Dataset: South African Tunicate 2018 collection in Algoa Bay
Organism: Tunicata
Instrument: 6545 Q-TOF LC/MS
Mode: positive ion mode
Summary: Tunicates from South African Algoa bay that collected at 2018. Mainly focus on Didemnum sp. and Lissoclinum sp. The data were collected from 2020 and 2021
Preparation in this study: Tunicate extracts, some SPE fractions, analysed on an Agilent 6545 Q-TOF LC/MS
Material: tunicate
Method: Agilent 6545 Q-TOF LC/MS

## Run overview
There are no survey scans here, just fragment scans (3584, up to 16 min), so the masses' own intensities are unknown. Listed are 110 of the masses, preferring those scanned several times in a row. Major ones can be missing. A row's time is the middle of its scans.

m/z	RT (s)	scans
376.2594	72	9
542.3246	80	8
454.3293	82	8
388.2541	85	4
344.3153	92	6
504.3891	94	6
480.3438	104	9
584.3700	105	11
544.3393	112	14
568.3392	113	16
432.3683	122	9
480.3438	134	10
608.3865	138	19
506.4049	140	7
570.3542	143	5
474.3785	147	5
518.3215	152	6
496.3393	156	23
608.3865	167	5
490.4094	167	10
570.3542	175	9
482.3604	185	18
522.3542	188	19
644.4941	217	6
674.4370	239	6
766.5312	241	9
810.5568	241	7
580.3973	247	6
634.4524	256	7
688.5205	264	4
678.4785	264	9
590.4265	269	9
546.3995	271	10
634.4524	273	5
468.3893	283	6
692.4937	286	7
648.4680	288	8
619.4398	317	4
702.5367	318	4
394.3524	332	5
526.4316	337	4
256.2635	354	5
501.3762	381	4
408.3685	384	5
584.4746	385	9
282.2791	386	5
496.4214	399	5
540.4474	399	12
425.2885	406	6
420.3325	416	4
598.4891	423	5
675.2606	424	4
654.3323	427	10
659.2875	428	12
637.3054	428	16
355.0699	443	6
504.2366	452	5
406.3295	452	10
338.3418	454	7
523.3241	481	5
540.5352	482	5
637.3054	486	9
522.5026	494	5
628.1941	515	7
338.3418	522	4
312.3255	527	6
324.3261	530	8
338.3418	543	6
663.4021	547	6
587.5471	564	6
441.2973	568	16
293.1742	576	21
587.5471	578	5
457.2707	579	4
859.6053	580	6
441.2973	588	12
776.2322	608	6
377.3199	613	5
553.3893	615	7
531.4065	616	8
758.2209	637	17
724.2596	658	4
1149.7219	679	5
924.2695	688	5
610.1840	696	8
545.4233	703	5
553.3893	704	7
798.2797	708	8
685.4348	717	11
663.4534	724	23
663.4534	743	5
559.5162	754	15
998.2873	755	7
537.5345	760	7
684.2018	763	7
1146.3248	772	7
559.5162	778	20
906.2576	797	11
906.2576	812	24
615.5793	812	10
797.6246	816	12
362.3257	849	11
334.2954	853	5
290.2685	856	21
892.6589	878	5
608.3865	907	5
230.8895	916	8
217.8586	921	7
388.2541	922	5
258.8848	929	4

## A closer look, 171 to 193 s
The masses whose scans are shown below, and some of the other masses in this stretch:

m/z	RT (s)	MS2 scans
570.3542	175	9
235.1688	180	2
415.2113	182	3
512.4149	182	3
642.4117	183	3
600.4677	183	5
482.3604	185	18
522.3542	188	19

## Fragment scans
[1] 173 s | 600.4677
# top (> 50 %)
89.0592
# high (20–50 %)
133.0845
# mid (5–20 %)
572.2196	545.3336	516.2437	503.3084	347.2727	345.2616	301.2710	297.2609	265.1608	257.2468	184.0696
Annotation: [M+NH4]+ of C30H62O10: Polidocanol, CCCCCCCCCCCCOCCOCCOCCOCCOCCOCCOCCOCCOCCO, or an isomer much like it. (p = 1.00).
Structure candidates for C30H62O10 [M+NH4]+, most likely first: Polidocanol, CCCCCCCCCCCCOCCOCCOCCOCCOCCOCCOCCOCCOCCO: 0.44; none of these: 0.56
Annotated peaks: 89.0592 C4H9O2+; 257.2468 C16H33O2+

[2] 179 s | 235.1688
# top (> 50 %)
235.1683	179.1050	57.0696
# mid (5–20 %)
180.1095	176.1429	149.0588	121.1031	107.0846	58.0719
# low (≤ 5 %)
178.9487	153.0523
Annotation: The ion is C15H23O2+. A better scan would help confirm this.

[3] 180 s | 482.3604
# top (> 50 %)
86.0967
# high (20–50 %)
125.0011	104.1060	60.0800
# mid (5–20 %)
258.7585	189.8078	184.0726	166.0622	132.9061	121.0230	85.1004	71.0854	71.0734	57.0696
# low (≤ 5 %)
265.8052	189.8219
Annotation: Likely formula C24H52NO6P ([M+H]+, ion C24H53NO6P+). (p = 0.78).
Annotated peaks: 57.0696 C4H9+; 60.0800 C3H10N+; 71.0854 C5H11+; 85.1004 C6H13+; 86.0967 C5H12N+; 104.1060 C5H14NO+; 166.0622 C5H13NO3P+; 184.0726 C5H15NO4P+

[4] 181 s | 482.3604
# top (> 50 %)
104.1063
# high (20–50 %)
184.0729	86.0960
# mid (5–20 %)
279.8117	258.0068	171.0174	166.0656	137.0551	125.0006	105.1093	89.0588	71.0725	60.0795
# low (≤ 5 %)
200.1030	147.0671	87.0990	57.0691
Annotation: Likely formula C24H52NO6P ([M+H]+, ion C24H53NO6P+). (p = 0.94).
Annotated peaks: 57.0691 C4H9+; 86.0960 C5H12N+; 104.1063 C5H14NO+; 125.0006 C2H6O4P+; 184.0729 C5H15NO4P+

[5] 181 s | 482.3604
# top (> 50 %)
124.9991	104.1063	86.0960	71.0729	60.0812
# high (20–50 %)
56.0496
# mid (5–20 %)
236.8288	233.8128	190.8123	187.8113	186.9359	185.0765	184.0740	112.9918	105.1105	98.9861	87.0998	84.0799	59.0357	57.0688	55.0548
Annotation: Likely formula C24H52NO6P ([M+H]+, ion C24H53NO6P+). (p = 0.80).
Annotated peaks: 55.0548 C4H7+; 56.0496 C3H6N+; 60.0812 C3H10N+; 84.0799 C5H10N+; 86.0960 C5H12N+; 104.1063 C5H14NO+; 124.9991 C2H6O4P+; 184.0740 C5H15NO4P+

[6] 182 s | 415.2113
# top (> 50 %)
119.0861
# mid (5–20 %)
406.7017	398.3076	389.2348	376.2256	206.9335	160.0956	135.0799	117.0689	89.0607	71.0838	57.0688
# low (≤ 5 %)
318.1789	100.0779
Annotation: Ion formula probably C24H31O6+. (p = 0.81).
Structure candidates for C24H30O6 [M+H]+, most likely first: Austinoneol, C=C1C2(C)CC3=C(C)C4(C=CC(=O)OC4(C)C)CCC3(C)C1(C(=O)OC)C(=O)C2O: 0.14; none of these: 0.86
Annotated peaks: 117.0689 C9H9+; 119.0861 C9H11+; 135.0799 C9H11O+

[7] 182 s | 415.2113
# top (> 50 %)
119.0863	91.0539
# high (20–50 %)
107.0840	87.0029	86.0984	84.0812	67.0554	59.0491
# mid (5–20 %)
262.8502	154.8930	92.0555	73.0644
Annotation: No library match. No formula scored well. Low-mass fragments fit 119.0863 C9H11+, 91.0539 C7H7+, 84.0812 C5H10N+, 59.0491 C3H7O+.

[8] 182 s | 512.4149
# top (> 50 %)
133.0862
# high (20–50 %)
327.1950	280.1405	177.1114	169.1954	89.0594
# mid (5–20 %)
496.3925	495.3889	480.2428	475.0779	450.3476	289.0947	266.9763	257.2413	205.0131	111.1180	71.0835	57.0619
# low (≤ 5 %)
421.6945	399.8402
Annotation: Likely formula C26H54O8 ([M+NH4]+, ion C26H58NO8+). (p = 0.79).
Structure candidates for C26H54O8 [M+NH4]+, most likely first: Dodecylheptaglycol, CCCCCCCCCCCCOCCOCCOCCOCCOCCOCCOCCO: 0.46; none of these: 0.54
Annotated peaks: 89.0594 C4H9O2+; 133.0862 C6H13O3+; 169.1954 C12H25+; 177.1114 C8H17O4+; 495.3889 C26H55O8+ loss of NH3

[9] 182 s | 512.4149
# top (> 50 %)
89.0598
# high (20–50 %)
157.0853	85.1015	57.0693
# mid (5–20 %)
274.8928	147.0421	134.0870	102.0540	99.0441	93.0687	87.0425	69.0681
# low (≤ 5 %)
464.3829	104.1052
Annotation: Likely formula C26H54O8 ([M+NH4]+, ion C26H58NO8+). (p = 0.74).
Structure candidates for C26H54O8 [M+NH4]+, most likely first: Dodecylheptaglycol, CCCCCCCCCCCCOCCOCCOCCOCCOCCOCCOCCO: 0.39; CCCCCCOCCOCCOCCOCCOCCOCCOCCOCCCCCC: 0.07; none of these: 0.54
Annotated peaks: 57.0693 C4H9+; 85.1015 C6H13+; 89.0598 C4H9O2+; 99.0441 C5H7O2+; 157.0853 C8H13O3+

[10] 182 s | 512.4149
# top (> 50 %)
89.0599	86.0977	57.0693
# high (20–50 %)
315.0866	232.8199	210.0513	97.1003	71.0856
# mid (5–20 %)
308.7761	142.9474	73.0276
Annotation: Tentatively Dodecylheptaglycol, CCCCCCCCCCCCOCCOCCOCCOCCOCCOCCOCCO or a related isomer (C26H54O8, [M+NH4]+). (p = 0.60).
Annotated peaks: 57.0693 C4H9+; 71.0856 C5H11+; 73.0276 C3H5O2+; 89.0599 C4H9O2+; 97.1003 C7H13+

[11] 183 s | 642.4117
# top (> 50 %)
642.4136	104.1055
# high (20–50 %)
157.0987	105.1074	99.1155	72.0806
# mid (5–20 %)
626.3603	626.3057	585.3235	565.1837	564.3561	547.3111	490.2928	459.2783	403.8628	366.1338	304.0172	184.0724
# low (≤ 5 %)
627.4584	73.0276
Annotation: Ion formula probably C34H61NO8P+. A better scan would help confirm this.

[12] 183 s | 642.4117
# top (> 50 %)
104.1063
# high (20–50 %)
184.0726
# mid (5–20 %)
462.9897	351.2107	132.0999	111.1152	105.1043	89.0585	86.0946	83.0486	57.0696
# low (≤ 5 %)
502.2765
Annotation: Likely the lipid PC 26:4 (C34H60NO8P, [M+H]+). (p = 0.74).
Annotated peaks: 57.0696 C4H9+; 83.0486 C5H7O+; 104.1063 C5H14NO+; 184.0726 C5H15NO4P+; 351.2107 C27H27+

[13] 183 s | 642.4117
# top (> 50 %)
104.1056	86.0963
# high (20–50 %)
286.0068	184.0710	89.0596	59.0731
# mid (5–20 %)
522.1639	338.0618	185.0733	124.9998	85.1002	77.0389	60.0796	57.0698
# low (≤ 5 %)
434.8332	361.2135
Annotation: Tentatively the lipid PC 26:4 (C34H60NO8P, [M+H]+). A better scan would help confirm this. (p = 0.69).
Annotated peaks: 57.0698 C4H9+; 77.0389 C6H5+; 85.1002 C6H13+; 86.0963 C5H12N+; 124.9998 C2H6O4P+; 361.2135 C18H34O5P+

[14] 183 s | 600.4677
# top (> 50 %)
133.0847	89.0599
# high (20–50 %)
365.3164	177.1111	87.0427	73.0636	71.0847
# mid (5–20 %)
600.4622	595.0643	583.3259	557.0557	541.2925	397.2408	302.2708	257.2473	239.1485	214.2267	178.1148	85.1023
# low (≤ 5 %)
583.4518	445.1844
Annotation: Tentatively Polidocanol, CCCCCCCCCCCCOCCOCCOCCOCCOCCOCCOCCOCCOCCO or a related isomer (C30H62O10, [M+NH4]+).

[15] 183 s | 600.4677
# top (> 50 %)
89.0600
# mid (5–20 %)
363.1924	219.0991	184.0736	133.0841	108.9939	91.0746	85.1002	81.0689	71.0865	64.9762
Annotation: Tentatively Polidocanol, CCCCCCCCCCCCOCCOCCOCCOCCOCCOCCOCCOCCOCCO or a related isomer (C30H62O10, [M+NH4]+). (p = 0.54).
Annotated peaks: 71.0865 C5H11+; 81.0689 C6H9+; 85.1002 C6H13+; 89.0600 C4H9O2+; 91.0746 C4H11O2+

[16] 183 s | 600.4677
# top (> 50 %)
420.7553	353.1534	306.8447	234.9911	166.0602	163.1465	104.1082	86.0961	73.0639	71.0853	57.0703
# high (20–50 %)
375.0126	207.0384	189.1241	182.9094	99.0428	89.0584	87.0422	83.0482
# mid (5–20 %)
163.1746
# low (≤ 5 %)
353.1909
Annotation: The ion is C30H66NO10+.

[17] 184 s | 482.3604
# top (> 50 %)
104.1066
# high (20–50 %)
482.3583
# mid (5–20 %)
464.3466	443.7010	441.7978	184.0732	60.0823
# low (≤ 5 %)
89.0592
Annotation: Likely the lipid LPC O-16:0 (C24H52NO6P, [M+H]+). (p = 0.80).
Annotated peaks: 104.1066 C5H14NO+; 184.0732 C5H15NO4P+; 482.3583 C24H53NO6P+ (precursor)

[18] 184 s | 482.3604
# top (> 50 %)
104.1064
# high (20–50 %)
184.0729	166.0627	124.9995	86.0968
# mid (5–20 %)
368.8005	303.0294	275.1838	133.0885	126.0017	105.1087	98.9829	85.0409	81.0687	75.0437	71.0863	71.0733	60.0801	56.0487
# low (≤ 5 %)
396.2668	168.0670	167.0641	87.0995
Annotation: Level 3: C24H52NO6P | [M+H]+ | LPC O-16:0 or isomer.
Annotated peaks: 86.0968 C5H12N+; 104.1064 C5H14NO+; 124.9995 C2H6O4P+; 166.0627 C5H13NO3P+; 184.0729 C5H15NO4P+

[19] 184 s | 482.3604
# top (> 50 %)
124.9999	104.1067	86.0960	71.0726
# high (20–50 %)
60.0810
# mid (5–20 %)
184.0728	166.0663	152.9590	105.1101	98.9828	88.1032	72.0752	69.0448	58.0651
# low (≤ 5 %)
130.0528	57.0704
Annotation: Likely formula C24H52NO6P ([M+H]+, ion C24H53NO6P+). (p = 0.81).
Annotated peaks: 57.0704 C4H9+; 58.0651 C3H8N+; 60.0810 C3H10N+; 86.0960 C5H12N+; 104.1067 C5H14NO+; 124.9999 C2H6O4P+; 184.0728 C5H15NO4P+

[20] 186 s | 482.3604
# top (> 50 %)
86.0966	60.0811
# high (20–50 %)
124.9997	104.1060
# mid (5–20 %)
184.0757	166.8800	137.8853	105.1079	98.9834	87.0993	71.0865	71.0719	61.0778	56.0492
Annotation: Likely formula C24H52NO6P ([M+H]+, ion C24H53NO6P+). (p = 0.80).
Annotated peaks: 56.0492 C3H6N+; 60.0811 C3H10N+; 86.0966 C5H12N+; 98.9834 H4O4P+; 104.1060 C5H14NO+; 124.9997 C2H6O4P+

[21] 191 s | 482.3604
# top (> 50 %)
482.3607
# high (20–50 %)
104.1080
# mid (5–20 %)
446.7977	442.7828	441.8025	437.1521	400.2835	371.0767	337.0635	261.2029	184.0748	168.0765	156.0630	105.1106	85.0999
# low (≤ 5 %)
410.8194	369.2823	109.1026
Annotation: The ion is C24H53NO6P+. A better scan would help confirm this.

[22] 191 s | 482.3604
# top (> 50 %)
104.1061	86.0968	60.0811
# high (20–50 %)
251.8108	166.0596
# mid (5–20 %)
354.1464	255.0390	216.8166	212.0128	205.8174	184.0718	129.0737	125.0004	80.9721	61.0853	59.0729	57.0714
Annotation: Likely the lipid LPC O-16:0 (C24H52NO6P, [M+H]+). A better scan would help confirm this. (p = 0.78).
Annotated peaks: 60.0811 C3H10N+; 86.0968 C5H12N+; 104.1061 C5H14NO+; 125.0004 C2H6O4P+

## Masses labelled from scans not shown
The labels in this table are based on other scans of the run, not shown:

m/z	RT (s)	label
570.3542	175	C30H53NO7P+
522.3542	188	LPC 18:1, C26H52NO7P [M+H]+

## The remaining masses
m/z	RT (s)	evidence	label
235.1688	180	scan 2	probably C15H23O2+
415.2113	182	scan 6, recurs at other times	tentatively C24H31O6+ (perhaps background, or a peak's tail)
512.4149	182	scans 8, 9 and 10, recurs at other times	tentatively Dodecylheptaglycol or an isomer, C26H54O8 [M+NH4]+, usually a lab contaminant (perhaps background, or a peak's tail)
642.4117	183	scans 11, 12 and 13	likely PC 26:4, C34H60NO8P [M+H]+
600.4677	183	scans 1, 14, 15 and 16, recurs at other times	Polidocanol or an isomer, C30H62O10 [M+NH4]+, usually a lab contaminant (perhaps background, or a peak's tail)
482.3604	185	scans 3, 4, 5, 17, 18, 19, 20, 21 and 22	likely LPC O-16:0, C24H52NO6P [M+H]+